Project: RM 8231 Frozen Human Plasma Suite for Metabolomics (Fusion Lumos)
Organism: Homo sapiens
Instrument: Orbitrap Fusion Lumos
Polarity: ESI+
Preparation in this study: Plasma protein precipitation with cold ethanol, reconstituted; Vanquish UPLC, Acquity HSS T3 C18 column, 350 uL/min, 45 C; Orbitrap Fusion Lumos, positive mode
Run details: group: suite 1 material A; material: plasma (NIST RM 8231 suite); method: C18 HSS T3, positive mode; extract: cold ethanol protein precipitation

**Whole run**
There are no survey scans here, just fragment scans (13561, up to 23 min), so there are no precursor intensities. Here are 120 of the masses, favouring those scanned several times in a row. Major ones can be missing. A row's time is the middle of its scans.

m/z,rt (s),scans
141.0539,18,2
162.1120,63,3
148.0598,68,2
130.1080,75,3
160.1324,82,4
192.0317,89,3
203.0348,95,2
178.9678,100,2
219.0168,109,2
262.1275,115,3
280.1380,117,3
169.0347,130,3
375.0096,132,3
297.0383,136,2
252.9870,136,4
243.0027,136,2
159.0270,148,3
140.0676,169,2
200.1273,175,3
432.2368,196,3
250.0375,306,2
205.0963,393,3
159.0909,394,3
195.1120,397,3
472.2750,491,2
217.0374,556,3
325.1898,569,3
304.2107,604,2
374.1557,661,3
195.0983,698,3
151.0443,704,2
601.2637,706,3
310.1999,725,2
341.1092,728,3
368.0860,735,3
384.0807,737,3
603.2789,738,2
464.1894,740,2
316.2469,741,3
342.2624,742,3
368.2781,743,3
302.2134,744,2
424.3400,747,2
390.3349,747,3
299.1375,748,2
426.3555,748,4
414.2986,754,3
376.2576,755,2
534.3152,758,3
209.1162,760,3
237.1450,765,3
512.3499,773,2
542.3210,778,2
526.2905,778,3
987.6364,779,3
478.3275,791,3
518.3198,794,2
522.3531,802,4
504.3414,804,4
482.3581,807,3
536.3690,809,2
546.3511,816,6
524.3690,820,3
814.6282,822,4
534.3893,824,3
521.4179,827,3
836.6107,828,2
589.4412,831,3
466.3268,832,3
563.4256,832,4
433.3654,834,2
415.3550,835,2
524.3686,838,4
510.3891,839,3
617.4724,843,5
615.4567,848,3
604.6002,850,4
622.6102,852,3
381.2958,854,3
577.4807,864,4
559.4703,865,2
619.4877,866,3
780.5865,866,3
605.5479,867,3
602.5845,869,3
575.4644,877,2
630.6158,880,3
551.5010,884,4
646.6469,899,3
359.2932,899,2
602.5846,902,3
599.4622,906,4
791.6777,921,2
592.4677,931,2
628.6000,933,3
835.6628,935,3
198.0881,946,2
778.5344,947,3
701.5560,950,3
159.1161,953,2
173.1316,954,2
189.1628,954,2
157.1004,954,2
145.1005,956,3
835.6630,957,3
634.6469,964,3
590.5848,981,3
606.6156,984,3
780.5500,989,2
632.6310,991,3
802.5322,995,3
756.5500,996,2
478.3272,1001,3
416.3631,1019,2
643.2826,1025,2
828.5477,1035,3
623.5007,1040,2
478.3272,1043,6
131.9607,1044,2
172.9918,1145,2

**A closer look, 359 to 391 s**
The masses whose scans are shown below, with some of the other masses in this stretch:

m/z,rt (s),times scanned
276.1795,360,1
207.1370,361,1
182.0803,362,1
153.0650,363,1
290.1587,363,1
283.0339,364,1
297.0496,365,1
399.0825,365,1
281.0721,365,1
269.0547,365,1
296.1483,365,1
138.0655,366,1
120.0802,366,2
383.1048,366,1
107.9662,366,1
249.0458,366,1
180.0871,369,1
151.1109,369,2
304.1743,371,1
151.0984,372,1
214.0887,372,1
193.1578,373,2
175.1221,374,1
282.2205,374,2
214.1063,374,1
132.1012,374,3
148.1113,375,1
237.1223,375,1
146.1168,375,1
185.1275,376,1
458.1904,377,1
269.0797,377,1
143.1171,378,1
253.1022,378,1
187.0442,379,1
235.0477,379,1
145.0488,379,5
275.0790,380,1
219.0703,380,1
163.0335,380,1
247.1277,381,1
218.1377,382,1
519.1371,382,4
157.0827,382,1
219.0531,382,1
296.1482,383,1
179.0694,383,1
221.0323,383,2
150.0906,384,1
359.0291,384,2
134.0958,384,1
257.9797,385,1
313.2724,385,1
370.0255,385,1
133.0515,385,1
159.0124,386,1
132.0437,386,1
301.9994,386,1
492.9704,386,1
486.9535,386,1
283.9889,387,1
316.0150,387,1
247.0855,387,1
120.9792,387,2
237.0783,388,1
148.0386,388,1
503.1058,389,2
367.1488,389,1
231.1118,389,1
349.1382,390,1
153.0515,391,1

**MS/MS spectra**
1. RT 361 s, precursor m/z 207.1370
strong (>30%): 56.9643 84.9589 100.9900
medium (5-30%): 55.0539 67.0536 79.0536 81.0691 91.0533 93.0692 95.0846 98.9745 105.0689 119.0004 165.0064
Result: Ion formula probably C13H19O2+.

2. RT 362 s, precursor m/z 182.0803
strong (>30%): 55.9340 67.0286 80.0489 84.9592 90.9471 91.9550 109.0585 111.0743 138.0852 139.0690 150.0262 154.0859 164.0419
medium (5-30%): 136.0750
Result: Precursor loses CO to 154.0859, CH2O2 to 136.0750. Small ions: 136.0750 C8H10NO+, 80.0489 C5H6N+. Often a marker: 136.0750 (tyrosine immonium); isomers are possible. Formula: undetermined. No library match.

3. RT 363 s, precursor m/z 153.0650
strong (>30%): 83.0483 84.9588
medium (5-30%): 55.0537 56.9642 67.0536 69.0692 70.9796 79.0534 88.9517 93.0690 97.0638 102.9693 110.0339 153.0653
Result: Ion formula probably C7H9N2O2+. The call may need more than this one scan. Much of the strong signal is not assigned to this ion.

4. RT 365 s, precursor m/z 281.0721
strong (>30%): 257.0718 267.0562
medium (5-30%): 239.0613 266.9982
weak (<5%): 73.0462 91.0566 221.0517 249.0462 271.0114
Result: Precursor loses C2H2O to 239.0613. Tentative formulas, best first: C16H13N2OS+, score 0.17. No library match.

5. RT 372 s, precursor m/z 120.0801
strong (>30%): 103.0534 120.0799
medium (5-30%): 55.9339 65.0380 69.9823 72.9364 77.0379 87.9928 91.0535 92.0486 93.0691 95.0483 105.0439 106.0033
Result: The ion is C8H10N+.
Peak formulas, by exact mass: 65.0380: C5H5+ loss of C3H5N | 77.0379: C6H5+ loss of C2H5N | 91.0535: C7H7+ loss of CH3N | 92.0486: C6H6N+ loss of C2H4 | 93.0691: C7H9+ loss of HCN | 103.0534: C8H7+ loss of NH3 | 120.0799: C8H10N+ precursor

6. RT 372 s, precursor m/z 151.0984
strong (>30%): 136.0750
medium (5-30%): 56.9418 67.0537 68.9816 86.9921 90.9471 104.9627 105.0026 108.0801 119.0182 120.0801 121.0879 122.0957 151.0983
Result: Precursor loses CH2O to 121.0879. Small ions: 136.0750 C8H10NO+, 122.0957 C8H12N+, 120.0801 C8H10N+, 108.0801 C7H10N+. Often a marker: 136.0750 (tyrosine immonium); isomers are possible. Formula: undetermined. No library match.

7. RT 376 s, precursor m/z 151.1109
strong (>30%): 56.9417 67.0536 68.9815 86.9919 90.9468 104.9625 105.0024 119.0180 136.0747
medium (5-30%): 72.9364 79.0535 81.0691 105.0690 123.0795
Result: Ion formula probably C10H15O+. Much of the strong signal is not assigned to this ion.

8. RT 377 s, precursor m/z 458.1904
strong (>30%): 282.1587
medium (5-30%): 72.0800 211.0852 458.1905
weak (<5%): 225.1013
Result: C23H28N3O7+; most likely C23H27N3O7 as [M+H]+. No structure assigned.
Peak formulas, by exact mass: 72.0800: C4H10N+ | 211.0852: C13H11N2O+ | 282.1587: C17H20N3O+ | 458.1905: C23H28N3O7+ precursor
Chance of each structure for C23H27N3O7 [M+H]+: CN1CCN2c3ncc(OC4OC(C(=O)O)C(O)C(O)C4O)cc3Cc3ccccc3C2C1, p=46% | other, p=54%

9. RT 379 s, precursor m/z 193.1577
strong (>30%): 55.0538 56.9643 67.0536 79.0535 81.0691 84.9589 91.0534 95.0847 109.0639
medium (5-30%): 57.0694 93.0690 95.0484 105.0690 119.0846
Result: The ion is C13H21O+.
Peak formulas, by exact mass: 55.0538: C4H7+ | 57.0694: C4H9+ | 67.0536: C5H7+ | 79.0535: C6H7+ | 81.0691: C6H9+ | 91.0534: C7H7+ | 93.0690: C7H9+ | 95.0484: C6H7O+ loss of C7H14 | 95.0847: C7H11+ loss of C6H10O | 105.0690: C8H9+ loss of C5H12O | 109.0639: C7H9O+ loss of C6H12 | 119.0846: C9H11+ loss of C4H10O

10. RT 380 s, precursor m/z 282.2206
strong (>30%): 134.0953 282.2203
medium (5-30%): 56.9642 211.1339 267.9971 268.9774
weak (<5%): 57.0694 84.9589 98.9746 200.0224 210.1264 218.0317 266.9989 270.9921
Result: The ion is C20H28N+.
Peak formulas, by exact mass: 57.0694: C4H9+ | 134.0953: C9H12N+ | 210.1264: C15H16N+ loss of C5H12 | 211.1339: C15H17N+• | 282.2203: C20H28N+ precursor
Chance of each structure for C20H27N [M+H]+: N-phenyl-4-(2,4,4-trimethylpentan-2-yl)aniline, CC(C)(C)CC(C)(C)c1ccc(Nc2ccccc2)cc1, p=14% | DBDPA, CC(C)(C)c1ccc(Nc2ccc(C(C)(C)C)cc2)cc1, p=4% | other, p=82%

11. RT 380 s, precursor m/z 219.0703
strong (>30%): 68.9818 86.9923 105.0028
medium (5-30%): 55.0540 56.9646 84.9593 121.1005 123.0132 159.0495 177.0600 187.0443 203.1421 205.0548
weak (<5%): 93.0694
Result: Precursor loses C2H2O to 177.0600, C2H4O2 to 159.0495. Small ions: 55.0540 C4H7+. Formula: undetermined. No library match.

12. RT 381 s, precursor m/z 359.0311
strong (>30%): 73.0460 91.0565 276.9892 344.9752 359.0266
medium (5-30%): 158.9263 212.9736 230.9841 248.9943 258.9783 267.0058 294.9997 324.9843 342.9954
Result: Precursor loses C6H10O4 to 212.9736. Formula: undetermined. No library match.

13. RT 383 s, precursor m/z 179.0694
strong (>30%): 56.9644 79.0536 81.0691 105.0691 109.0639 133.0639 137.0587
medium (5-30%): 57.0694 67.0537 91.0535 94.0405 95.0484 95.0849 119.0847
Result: The ion is C10H11O3+.
Peak formulas, by exact mass: 67.0537: C5H7+ | 79.0536: C6H7+ | 81.0691: C6H9+ loss of C4H2O3 | 91.0535: C7H7+ loss of C3H4O3 | 94.0405: C6H6O+• | 95.0484: C6H7O+ loss of C4H4O2 | 95.0849: C7H11+ loss of C3O3 | 105.0691: C8H9+ loss of C2H2O3 | 109.0639: C7H9O+ loss of C3H2O2 | 133.0639: C9H9O+ loss of CH2O2 | 137.0587: C8H9O2+ loss of C2H2O

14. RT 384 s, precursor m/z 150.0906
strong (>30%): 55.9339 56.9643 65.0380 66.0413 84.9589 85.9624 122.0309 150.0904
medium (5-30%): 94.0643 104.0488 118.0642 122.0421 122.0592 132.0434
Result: Ion formula probably C9H12NO+. Much of the strong signal is not assigned to this ion.

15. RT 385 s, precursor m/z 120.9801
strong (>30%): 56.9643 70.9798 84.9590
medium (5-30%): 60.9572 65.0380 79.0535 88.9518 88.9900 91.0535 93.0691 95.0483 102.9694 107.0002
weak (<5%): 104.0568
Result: Likely calcium adduct ion: CaCH5O4+.

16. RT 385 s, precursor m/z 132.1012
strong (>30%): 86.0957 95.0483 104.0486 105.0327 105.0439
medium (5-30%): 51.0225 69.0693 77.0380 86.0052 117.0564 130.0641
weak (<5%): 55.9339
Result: The ion is C6H14NO2+. May be an in-source fragment.

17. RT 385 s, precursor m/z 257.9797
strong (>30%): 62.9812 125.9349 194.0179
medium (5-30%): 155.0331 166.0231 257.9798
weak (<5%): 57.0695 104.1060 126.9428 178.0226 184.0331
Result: Small ions: 166.0231 C6H4N3O3+. Formula: undetermined. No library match.

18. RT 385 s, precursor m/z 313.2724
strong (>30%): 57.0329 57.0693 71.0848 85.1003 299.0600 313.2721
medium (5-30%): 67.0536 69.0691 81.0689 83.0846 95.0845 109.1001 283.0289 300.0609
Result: Tentatively the lipid MG 16:0 (C19H38O4, [M+H-H2O]+).
Peak formulas, by exact mass: 57.0329: C3H5O+ | 57.0693: C4H9+ | 67.0536: C5H7+ | 69.0691: C5H9+ | 71.0848: C5H11+ | 81.0689: C6H9+ | 83.0846: C6H11+ | 85.1003: C6H13+ | 95.0845: C7H11+ | 109.1001: C8H13+ | 313.2721: C19H37O3+ precursor

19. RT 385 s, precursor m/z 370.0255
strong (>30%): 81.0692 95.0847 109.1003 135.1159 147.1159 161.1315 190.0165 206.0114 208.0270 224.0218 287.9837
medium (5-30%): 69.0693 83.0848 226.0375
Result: Small ions: 161.1315 C12H17+, 147.1159 C11H15+, 135.1159 C10H15+, 109.1003 C8H13+, 95.0847 C7H11+, 83.0848 C6H11+, 81.0692 C6H9+, 69.0693 C5H9+. Formula: undetermined. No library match.

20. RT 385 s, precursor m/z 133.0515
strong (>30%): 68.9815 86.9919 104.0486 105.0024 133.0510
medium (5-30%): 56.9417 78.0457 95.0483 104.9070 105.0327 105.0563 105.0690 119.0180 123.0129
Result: Precursor loses CO to 105.0563. Small ions: 104.0486 C7H6N+. Formula: undetermined. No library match.

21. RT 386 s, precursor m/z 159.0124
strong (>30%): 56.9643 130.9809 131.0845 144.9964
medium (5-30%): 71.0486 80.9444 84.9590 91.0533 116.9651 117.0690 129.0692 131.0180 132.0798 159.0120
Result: Precursor loses CO to 131.0180, C2H4 to 130.9809, C3H6 to 116.9651. Small ions: 71.0486 C4H7O+. Formula: undetermined. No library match.

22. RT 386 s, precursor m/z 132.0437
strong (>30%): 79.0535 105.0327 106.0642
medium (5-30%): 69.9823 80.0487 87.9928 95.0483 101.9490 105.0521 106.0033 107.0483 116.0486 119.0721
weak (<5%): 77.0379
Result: Ion formula probably C8H6NO+. Much of the strong signal is not assigned to this ion.

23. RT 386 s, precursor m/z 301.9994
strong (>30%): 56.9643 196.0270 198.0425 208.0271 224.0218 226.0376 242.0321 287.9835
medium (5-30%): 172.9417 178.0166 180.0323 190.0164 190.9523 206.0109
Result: Likely calcium adduct ion: CaC9H12NO6S+.

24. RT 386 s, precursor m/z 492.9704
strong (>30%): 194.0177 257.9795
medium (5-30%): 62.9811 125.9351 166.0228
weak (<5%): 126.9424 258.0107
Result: Reads as inorganic or metal-containing ion.

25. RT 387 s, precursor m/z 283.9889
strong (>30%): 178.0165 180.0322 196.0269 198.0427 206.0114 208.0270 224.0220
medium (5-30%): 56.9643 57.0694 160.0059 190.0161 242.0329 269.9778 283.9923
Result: Likely calcium adduct ion: CaC9H10NO5S+.

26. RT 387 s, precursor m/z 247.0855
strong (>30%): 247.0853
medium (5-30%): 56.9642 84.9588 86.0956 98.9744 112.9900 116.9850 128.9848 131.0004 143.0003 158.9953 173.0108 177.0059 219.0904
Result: Precursor loses CO to 219.0904. Small ions: 86.0956 C5H12N+. Often a marker: 86.0956 (leucine or isoleucine immonium); isomers are possible. Formula: undetermined. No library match.

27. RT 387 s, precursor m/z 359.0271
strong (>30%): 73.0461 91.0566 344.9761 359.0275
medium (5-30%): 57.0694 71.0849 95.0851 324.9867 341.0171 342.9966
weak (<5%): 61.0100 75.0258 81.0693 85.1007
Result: Small ions: 95.0851 C7H11+, 71.0849 C5H11+, 57.0694 C4H9+. Formula: undetermined. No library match.

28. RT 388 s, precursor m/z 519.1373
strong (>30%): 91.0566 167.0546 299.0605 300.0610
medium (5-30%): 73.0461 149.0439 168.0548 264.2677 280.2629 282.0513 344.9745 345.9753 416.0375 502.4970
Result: Reads as siloxane background ion. This scan alone may not settle the call.

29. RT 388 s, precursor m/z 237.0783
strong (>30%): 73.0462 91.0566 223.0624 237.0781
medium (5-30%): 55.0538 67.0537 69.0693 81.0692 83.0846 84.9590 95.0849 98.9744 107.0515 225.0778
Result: Reads as siloxane background ion.

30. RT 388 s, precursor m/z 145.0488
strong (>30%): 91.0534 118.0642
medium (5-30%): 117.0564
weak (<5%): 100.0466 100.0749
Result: Ion formula probably C6H9O4+. This scan alone may not settle the call. Much of the strong signal is not assigned to this ion.

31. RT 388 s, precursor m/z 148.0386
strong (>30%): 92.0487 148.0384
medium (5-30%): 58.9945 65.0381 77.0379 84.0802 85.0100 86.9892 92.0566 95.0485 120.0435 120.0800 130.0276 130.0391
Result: The ion is C8H6NO2+.

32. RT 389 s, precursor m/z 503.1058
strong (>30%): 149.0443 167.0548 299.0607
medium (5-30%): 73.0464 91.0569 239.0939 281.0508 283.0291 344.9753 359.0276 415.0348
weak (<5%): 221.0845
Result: Small ions: 167.0548 C6H7N4O2+, 149.0443 C6H5N4O+. Formula: undetermined. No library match.

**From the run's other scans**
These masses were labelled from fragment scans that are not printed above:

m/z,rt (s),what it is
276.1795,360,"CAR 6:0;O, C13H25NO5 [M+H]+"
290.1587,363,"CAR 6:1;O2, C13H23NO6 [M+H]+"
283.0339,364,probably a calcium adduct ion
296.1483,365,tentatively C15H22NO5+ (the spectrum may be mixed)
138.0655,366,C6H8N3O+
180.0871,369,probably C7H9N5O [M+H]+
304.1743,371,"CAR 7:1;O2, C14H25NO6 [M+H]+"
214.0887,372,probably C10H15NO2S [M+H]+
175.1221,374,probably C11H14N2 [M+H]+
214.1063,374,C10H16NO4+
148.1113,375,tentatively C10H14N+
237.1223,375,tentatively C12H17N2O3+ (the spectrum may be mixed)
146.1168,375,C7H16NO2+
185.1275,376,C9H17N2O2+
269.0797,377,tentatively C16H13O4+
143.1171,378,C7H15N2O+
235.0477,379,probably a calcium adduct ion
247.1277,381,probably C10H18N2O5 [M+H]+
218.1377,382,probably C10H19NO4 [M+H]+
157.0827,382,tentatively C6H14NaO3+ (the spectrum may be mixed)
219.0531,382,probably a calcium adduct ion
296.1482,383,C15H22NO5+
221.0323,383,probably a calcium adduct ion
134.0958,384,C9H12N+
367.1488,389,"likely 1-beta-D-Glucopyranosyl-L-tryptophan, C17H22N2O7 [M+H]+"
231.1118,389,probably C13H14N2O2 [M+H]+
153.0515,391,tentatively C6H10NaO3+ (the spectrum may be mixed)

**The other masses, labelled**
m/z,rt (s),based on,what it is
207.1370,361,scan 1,tentatively C13H19O2+
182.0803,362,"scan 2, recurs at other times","unknown (perhaps background, or a peak's tail)"
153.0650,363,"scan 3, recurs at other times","tentatively C7H9N2O2+ (the spectrum may be mixed) (perhaps background, or a peak's tail)"
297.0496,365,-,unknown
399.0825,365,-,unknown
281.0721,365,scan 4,unknown
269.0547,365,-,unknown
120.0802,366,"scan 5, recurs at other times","C8H10N+ (perhaps background, or a peak's tail)"
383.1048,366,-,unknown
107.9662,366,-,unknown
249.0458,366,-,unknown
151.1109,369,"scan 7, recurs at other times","tentatively C10H15O+ (the spectrum may be mixed) (perhaps background, or a peak's tail)"
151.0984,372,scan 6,unknown
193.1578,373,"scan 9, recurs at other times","C13H21O+ (perhaps background, or a peak's tail)"
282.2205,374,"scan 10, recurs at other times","C20H28N+ (perhaps background, or a peak's tail)"
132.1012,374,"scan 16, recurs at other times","probably C6H14NO2+ (perhaps background, or a peak's tail)"
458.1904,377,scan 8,probably C23H27N3O7 [M+H]+
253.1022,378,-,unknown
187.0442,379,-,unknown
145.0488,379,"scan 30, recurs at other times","tentatively C6H9O4+ (the spectrum may be mixed) (perhaps background, or a peak's tail)"
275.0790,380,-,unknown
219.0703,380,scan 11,unknown
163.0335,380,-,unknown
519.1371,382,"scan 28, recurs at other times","probably a siloxane background ion (perhaps background, or a peak's tail)"
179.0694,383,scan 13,C10H11O3+
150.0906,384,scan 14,tentatively C9H12NO+ (the spectrum may be mixed)
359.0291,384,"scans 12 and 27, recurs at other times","unknown (perhaps background, or a peak's tail)"
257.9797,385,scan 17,unknown
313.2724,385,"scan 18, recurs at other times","tentatively MG 16:0, C19H38O4 [M+H-H2O]+ (perhaps background, or a peak's tail)"
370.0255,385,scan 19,unknown
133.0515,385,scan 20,unknown
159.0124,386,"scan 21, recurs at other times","unknown (perhaps background, or a peak's tail)"
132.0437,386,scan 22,tentatively C8H6NO+ (the spectrum may be mixed)
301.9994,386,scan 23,probably a calcium adduct ion
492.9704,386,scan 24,probably an inorganic or metal-containing ion
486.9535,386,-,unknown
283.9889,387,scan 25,probably a calcium adduct ion
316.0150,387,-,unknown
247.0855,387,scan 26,unknown
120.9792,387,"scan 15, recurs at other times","probably a calcium adduct ion (perhaps background, or a peak's tail)"
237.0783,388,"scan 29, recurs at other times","probably a siloxane background ion (perhaps background, or a peak's tail)"
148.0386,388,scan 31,probably C8H6NO2+
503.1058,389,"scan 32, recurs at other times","unknown (perhaps background, or a peak's tail)"
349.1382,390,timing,probably [M+H-H2O]+ of the molecule that gives 367.1488 (likely 1-beta-D-Glucopyranosyl-L-tryptophan)

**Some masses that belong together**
- At 389 s, 2 masses probably come from one molecule, likely 1-beta-D-Glucopyranosyl-L-tryptophan (C17H22N2O7): 367.1488 [M+H]+ and 349.1382 [M+H-H2O]+.